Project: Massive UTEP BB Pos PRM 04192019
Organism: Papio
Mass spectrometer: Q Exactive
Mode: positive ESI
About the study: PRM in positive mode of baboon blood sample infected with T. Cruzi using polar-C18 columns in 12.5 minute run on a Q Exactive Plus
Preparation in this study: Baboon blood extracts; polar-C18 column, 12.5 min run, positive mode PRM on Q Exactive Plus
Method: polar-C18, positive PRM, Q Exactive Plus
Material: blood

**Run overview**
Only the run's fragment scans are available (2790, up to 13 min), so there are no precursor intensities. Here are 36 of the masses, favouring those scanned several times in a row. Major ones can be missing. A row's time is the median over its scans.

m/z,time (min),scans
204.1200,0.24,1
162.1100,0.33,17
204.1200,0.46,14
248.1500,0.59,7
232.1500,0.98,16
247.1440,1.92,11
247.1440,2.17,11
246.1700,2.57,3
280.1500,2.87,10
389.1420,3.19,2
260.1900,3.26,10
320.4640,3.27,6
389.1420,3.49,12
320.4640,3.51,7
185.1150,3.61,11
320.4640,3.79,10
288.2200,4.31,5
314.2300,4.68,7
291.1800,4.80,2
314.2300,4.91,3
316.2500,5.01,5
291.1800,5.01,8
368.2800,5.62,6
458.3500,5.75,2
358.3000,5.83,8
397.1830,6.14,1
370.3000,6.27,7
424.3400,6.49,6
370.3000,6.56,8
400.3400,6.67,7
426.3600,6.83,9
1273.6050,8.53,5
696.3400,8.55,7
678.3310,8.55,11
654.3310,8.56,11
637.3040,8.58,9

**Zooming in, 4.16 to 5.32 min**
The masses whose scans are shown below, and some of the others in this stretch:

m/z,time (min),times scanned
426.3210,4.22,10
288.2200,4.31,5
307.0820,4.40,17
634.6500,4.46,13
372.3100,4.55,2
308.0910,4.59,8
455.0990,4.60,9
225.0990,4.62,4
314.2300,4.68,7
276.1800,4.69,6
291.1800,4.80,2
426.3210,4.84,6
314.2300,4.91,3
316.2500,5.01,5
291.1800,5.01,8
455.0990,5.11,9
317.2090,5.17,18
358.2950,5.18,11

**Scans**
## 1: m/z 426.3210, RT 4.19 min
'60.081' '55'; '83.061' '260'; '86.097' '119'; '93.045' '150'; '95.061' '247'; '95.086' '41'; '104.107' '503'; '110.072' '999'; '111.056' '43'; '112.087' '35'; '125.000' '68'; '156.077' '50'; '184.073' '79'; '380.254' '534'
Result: Low-mass fragments fit 104.107 C5H14NO+, 95.061 C5H7N2+, 86.097 C5H12N+, 83.061 C4H7N2+, 60.081 C3H10N+. Often a marker: 104.107 (choline); isomers are possible.

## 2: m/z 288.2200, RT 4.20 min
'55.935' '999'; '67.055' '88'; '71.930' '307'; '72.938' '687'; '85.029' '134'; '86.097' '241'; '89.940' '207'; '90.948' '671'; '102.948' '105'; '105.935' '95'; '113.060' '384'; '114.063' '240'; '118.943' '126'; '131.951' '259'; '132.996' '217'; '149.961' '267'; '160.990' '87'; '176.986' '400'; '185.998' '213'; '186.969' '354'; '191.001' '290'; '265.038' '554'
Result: Low-mass fragments fit 86.097 C5H12N+, 85.029 C4H5O2+, 67.055 C5H7+. Often a marker: 86.097 (leucine or isoleucine immonium); isomers are possible.

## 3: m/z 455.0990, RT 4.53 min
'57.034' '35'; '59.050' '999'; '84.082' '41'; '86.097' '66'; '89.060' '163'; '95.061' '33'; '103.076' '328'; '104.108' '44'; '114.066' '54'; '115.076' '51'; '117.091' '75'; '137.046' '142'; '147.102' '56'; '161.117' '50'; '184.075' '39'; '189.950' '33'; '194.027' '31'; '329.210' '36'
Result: Low-mass fragments fit 89.060 C4H9O2+, 86.097 C5H12N+, 59.050 C3H7O+. Often a marker: 89.060 (polyethylene glycol unit); isomers are possible.

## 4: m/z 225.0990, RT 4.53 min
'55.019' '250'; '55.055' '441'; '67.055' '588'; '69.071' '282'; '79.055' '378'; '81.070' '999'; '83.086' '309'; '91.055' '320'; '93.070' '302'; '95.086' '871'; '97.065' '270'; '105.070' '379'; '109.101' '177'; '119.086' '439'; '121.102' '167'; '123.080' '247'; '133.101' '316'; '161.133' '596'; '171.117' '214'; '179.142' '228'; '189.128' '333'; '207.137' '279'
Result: Low-mass fragments fit 121.102 C9H13+, 119.086 C9H11+, 109.101 C8H13+, 105.070 C8H9+, 95.086 C7H11+, 93.070 C7H9+, 91.055 C7H7+, 83.086 C6H11+, 81.070 C6H9+, 79.055 C6H7+, 69.071 C5H9+, 67.055 C5H7+, 55.055 C4H7+, 55.019 C3H3O+. Often a marker: 91.055 (benzyl or tropylium); isomers are possible.

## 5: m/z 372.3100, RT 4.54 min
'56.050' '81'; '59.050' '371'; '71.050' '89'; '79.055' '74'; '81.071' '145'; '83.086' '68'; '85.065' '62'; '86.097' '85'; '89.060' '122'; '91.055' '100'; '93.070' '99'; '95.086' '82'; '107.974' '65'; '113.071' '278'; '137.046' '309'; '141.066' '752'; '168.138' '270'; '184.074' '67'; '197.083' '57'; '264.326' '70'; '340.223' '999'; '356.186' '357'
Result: Best ion formula, uncertain: C21H42NO4+. A better scan would help confirm this.

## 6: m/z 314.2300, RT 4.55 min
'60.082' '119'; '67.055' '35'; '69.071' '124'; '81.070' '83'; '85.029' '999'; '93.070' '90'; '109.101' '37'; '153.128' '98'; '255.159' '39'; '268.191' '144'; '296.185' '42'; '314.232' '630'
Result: Best ion formula, uncertain: C17H32NO4+. Confidence 0.76.
Assigned peaks: 60.082 = C3H10N+ | 69.071 = C5H9+ | 81.070 = C6H9+ | 85.029 = C4H5O2+ | 93.070 = C7H9+ | 153.128 = C10H17O+ (C7H15NO3 lost) | 268.191 = C15H26NO3+ (C2H6O lost) | 314.232 = C17H32NO4+ (precursor)

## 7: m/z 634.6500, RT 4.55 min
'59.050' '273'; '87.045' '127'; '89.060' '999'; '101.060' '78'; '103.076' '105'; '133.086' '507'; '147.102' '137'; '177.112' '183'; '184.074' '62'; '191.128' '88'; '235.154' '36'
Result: Low-mass fragments fit 89.060 C4H9O2+, 87.045 C4H7O2+, 59.050 C3H7O+. Often a marker: 89.060 (polyethylene glycol unit); isomers are possible.

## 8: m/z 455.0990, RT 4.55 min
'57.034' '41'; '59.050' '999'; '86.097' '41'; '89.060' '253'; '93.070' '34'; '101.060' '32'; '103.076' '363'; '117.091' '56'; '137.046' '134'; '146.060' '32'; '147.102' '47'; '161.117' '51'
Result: Low-mass fragments fit 89.060 C4H9O2+, 59.050 C3H7O+. Often a marker: 89.060 (polyethylene glycol unit); isomers are possible.

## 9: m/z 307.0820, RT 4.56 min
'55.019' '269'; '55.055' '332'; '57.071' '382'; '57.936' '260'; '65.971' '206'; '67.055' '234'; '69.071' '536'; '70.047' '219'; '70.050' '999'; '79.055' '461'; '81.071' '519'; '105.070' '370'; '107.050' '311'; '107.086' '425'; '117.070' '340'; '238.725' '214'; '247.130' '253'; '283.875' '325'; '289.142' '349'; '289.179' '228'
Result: Low-mass fragments fit 117.070 C9H9+, 107.086 C8H11+, 105.070 C8H9+, 81.071 C6H9+, 79.055 C6H7+, 69.071 C5H9+, 67.055 C5H7+, 57.071 C4H9+, 55.055 C4H7+, 55.019 C3H3O+.

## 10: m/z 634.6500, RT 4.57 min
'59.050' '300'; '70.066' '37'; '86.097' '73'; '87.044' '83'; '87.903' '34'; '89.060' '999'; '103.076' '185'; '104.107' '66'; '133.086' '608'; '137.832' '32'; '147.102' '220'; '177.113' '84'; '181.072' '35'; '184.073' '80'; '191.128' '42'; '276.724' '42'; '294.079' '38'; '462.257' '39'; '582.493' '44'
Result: Low-mass fragments fit 104.107 C5H14NO+, 89.060 C4H9O2+, 87.044 C4H7O2+, 86.097 C5H12N+, 59.050 C3H7O+. Often a marker: 89.060 (polyethylene glycol unit); isomers are possible.

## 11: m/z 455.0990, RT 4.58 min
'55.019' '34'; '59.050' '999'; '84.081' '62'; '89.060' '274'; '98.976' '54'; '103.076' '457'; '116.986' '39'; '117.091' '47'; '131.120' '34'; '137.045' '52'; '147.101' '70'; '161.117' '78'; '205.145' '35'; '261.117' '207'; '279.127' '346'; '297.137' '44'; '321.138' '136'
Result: Low-mass fragments fit 89.060 C4H9O2+, 84.081 C5H10N+, 59.050 C3H7O+. Often a marker: 89.060 (polyethylene glycol unit); isomers are possible.

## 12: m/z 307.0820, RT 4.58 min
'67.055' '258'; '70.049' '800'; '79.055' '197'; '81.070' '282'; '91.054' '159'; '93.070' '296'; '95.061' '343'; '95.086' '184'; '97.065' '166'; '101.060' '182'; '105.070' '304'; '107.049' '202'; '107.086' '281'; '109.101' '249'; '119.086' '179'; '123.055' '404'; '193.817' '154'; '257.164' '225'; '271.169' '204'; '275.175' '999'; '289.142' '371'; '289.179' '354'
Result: Best ion formula, uncertain: C16H11N4O3+. This spectrum alone may not be enough to confirm it.

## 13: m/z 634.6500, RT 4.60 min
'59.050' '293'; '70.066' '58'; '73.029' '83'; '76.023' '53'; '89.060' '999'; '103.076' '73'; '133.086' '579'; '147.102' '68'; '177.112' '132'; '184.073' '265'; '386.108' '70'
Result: Low-mass fragments fit 89.060 C4H9O2+, 73.029 C3H5O2+, 70.066 C4H8N+, 59.050 C3H7O+. Often a marker: 89.060 (polyethylene glycol unit); isomers are possible.

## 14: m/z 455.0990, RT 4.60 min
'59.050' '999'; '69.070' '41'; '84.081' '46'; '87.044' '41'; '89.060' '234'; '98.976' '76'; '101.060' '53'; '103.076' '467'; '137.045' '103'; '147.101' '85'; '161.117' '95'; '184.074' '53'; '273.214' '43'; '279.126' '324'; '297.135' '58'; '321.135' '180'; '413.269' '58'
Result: Low-mass fragments fit 89.060 C4H9O2+, 59.050 C3H7O+. Often a marker: 89.060 (polyethylene glycol unit); isomers are possible.

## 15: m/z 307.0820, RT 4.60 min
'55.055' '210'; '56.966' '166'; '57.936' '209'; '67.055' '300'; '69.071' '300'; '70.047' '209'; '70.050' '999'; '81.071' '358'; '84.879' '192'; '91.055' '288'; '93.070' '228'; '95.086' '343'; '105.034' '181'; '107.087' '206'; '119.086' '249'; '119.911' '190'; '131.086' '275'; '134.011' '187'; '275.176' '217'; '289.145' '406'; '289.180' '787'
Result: Best ion formula, uncertain: C16H11N4O3+. This spectrum alone may not be enough to confirm it.

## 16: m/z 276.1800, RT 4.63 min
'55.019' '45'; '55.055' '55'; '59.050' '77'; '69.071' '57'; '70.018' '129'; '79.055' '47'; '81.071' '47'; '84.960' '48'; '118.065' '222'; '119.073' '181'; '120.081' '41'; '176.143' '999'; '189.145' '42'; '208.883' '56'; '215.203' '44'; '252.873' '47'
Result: Best ion formula, uncertain: C13H26NO5+. A better scan would help confirm this. Confidence 0.83.
Assigned peaks: 55.019 = C3H3O+ | 55.055 = C4H7+ | 59.050 = C3H7O+ | 69.071 = C5H9+ | 79.055 = C6H7+ | 81.071 = C6H9+ (C7H17NO5 lost) | 118.065 = C8H8N+ | 120.081 = C8H10N+ | 176.143 = C12H18N+

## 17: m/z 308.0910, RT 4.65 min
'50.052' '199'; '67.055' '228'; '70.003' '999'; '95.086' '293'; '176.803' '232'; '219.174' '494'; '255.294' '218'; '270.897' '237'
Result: Low-mass fragments fit 95.086 C7H11+, 67.055 C5H7+.

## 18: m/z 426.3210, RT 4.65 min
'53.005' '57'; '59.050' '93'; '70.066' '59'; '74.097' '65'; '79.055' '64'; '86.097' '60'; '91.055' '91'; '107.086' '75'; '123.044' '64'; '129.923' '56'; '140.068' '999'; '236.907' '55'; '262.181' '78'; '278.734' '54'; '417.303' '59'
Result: Best ion formula, uncertain: C24H44NO5+. A better scan would help confirm this. Some main peaks are unassigned, so the spectrum may be mixed.

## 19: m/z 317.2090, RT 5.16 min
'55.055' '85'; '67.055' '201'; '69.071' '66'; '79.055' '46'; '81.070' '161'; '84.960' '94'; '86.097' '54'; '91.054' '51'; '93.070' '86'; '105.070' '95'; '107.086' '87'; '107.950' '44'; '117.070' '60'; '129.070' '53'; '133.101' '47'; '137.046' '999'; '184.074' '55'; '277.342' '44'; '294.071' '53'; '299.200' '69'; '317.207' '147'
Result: Composition C20H29O3+; not identified further. A better scan would help confirm this. Some main peaks are unassigned, so the spectrum may be mixed.

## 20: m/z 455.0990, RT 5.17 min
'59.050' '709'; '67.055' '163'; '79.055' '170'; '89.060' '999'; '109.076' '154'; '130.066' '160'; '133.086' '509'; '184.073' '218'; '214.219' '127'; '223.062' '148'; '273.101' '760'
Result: Low-mass fragments fit 130.066 C9H8N+, 89.060 C4H9O2+, 79.055 C6H7+, 67.055 C5H7+, 59.050 C3H7O+. Often a marker: 130.066 (indole methylene), 89.060 (polyethylene glycol unit); isomers are possible.

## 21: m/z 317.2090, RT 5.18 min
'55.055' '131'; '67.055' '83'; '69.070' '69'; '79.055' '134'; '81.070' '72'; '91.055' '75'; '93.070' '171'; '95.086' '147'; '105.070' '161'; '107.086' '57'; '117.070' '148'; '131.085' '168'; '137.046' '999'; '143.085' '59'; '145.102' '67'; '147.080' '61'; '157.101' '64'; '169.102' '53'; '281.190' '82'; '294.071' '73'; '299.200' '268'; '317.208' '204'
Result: Composition C20H29O3+; not identified further. A better scan would help confirm this. Confidence 0.97.
Assigned peaks: 55.055 = C4H7+ | 67.055 = C5H7+ | 69.070 = C5H9+ | 79.055 = C6H7+ | 81.070 = C6H9+ | 91.055 = C7H7+ | 93.070 = C7H9+ | 95.086 = C7H11+ | 105.070 = C8H9+ | 107.086 = C8H11+ | 117.070 = C9H9+ | 131.085 = C10H11+ (C10H18O3 lost) | 143.085 = C11H11+ (C9H18O3 lost) | 145.102 = C11H13+ (C9H16O3 lost) | 147.080 = C10H11O+ (C10H18O2 lost) | 157.101 = C12H13+ (C8H16O3 lost) | 169.102 = C13H13+ (C7H16O3 lost) | 281.190 = C20H25O+ (2 H2O lost) | 299.200 = C20H27O2+ (H2O lost)
Structure candidates, most likely first: Prostaglandin J2, CCCCCC(O)C=CC1C(=O)C=CC1CC=CCCCC(=O)O as [M+H-H2O]+: 0.16 | Prostaglandin E2, CCCCCC(O)C=CC1C(O)CC(=O)C1CC=CCCCC(=O)O as [M+H-2H2O]+: 0.10 | CCCCCC=CCC(O)C=CC1C=CC(=O)C1CCCC(=O)O as [M+H-H2O]+: 0.08 | CCCCCC=CCC1C(=O)C=CC1C=CC(O)CCCC(=O)O as [M+H-H2O]+: 0.04 | none of these: 0.62

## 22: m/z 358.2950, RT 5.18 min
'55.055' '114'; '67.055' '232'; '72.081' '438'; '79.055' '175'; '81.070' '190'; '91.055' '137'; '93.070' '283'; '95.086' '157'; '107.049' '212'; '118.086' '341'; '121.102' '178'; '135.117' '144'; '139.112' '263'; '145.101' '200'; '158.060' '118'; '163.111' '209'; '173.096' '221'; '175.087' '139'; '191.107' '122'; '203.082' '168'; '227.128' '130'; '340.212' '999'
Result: Composition C20H40NO4+; not identified further. A better scan would help confirm this. Confidence 0.90.
Assigned peaks: 55.055 = C4H7+ | 67.055 = C5H7+ | 72.081 = C4H10N+ | 79.055 = C6H7+ | 81.070 = C6H9+ | 91.055 = C7H7+ | 93.070 = C7H9+ | 95.086 = C7H11+ | 107.049 = C7H7O+ | 118.086 = C5H12NO2+ | 121.102 = C9H13+ | 135.117 = C10H15+ | 139.112 = C9H15O+ | 145.101 = C11H13+ | 163.111 = C11H15O+ | 173.096 = C12H13O+ | 191.107 = C12H15O2+

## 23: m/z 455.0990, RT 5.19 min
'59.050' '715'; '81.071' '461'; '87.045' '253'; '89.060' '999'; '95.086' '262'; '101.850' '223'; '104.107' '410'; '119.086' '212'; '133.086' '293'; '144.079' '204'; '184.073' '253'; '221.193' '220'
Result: Low-mass fragments fit 119.086 C9H11+, 104.107 C5H14NO+, 95.086 C7H11+, 89.060 C4H9O2+, 87.045 C4H7O2+, 81.071 C6H9+, 59.050 C3H7O+. Often a marker: 104.107 (choline), 89.060 (polyethylene glycol unit); isomers are possible.

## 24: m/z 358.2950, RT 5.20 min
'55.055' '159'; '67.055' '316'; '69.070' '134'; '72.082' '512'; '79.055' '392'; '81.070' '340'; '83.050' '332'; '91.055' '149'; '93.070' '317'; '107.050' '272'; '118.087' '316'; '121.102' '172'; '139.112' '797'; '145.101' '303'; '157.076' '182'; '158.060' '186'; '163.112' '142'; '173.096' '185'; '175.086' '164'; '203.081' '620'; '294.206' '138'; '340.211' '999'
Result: Composition C20H40NO4+; not identified further. A better scan would help confirm this. Confidence 0.90.
Assigned peaks: 55.055 = C4H7+ | 67.055 = C5H7+ | 69.070 = C5H9+ | 72.082 = C4H10N+ | 79.055 = C6H7+ | 81.070 = C6H9+ | 83.050 = C5H7O+ | 91.055 = C7H7+ | 93.070 = C7H9+ | 107.050 = C7H7O+ | 118.087 = C5H12NO2+ | 121.102 = C9H13+ | 139.112 = C9H15O+ | 145.101 = C11H13+ | 163.112 = C11H15O+ | 173.096 = C12H13O+

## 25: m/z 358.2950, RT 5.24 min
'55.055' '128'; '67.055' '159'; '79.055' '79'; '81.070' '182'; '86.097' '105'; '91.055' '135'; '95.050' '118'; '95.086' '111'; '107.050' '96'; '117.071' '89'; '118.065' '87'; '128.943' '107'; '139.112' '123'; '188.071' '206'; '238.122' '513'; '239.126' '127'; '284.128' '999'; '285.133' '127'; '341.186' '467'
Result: Composition C20H40NO4+; not identified further. A better scan would help confirm this. Some main peaks are unassigned, so the spectrum may be mixed.

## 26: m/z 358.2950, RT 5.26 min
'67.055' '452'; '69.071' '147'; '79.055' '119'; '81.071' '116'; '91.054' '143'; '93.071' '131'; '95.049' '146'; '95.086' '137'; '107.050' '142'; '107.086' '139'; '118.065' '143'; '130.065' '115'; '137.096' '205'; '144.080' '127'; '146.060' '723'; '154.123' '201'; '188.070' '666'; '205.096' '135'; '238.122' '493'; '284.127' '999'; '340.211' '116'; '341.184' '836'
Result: Composition C20H40NO4+; not identified further. A better scan would help confirm this.

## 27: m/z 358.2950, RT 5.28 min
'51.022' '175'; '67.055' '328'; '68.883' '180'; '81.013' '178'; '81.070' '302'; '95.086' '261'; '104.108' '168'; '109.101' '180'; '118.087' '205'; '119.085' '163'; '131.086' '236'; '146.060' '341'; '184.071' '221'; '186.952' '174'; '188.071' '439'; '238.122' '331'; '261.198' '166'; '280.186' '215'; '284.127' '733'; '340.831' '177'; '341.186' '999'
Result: Best ion formula, uncertain: C20H40NO4+. A better scan would help confirm this. Some main peaks are unassigned, so the spectrum may be mixed.

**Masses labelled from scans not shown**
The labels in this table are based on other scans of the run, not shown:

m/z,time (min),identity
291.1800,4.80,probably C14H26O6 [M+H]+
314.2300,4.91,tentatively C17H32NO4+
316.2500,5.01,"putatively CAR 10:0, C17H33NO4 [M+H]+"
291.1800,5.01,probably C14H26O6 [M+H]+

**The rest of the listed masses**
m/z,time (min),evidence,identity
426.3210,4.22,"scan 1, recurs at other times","unknown (perhaps background, or a peak's tail)"
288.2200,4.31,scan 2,unknown
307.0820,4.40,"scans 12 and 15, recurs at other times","tentatively C16H11N4O3+ (perhaps background, or a peak's tail)"
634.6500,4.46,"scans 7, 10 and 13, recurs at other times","unknown (perhaps background, or a peak's tail)"
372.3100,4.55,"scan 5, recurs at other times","tentatively C21H42NO4+ (perhaps background, or a peak's tail)"
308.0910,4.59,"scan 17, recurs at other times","unknown (perhaps background, or a peak's tail)"
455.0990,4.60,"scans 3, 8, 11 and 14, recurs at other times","unknown (perhaps background, or a peak's tail)"
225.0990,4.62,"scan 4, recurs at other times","unknown (perhaps background, or a peak's tail)"
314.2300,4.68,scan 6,tentatively C17H32NO4+
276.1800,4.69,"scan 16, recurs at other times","tentatively C13H26NO5+ (perhaps background, or a peak's tail)"
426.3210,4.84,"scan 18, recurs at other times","tentatively C24H44NO5+ (the spectrum may be mixed) (perhaps background, or a peak's tail)"
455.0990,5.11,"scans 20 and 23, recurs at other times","unknown (perhaps background, or a peak's tail)"
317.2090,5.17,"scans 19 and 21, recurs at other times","probably C20H29O3+ (the spectrum may be mixed) (perhaps background, or a peak's tail)"
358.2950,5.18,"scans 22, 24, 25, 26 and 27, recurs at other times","probably C20H40NO4+ (perhaps background, or a peak's tail)"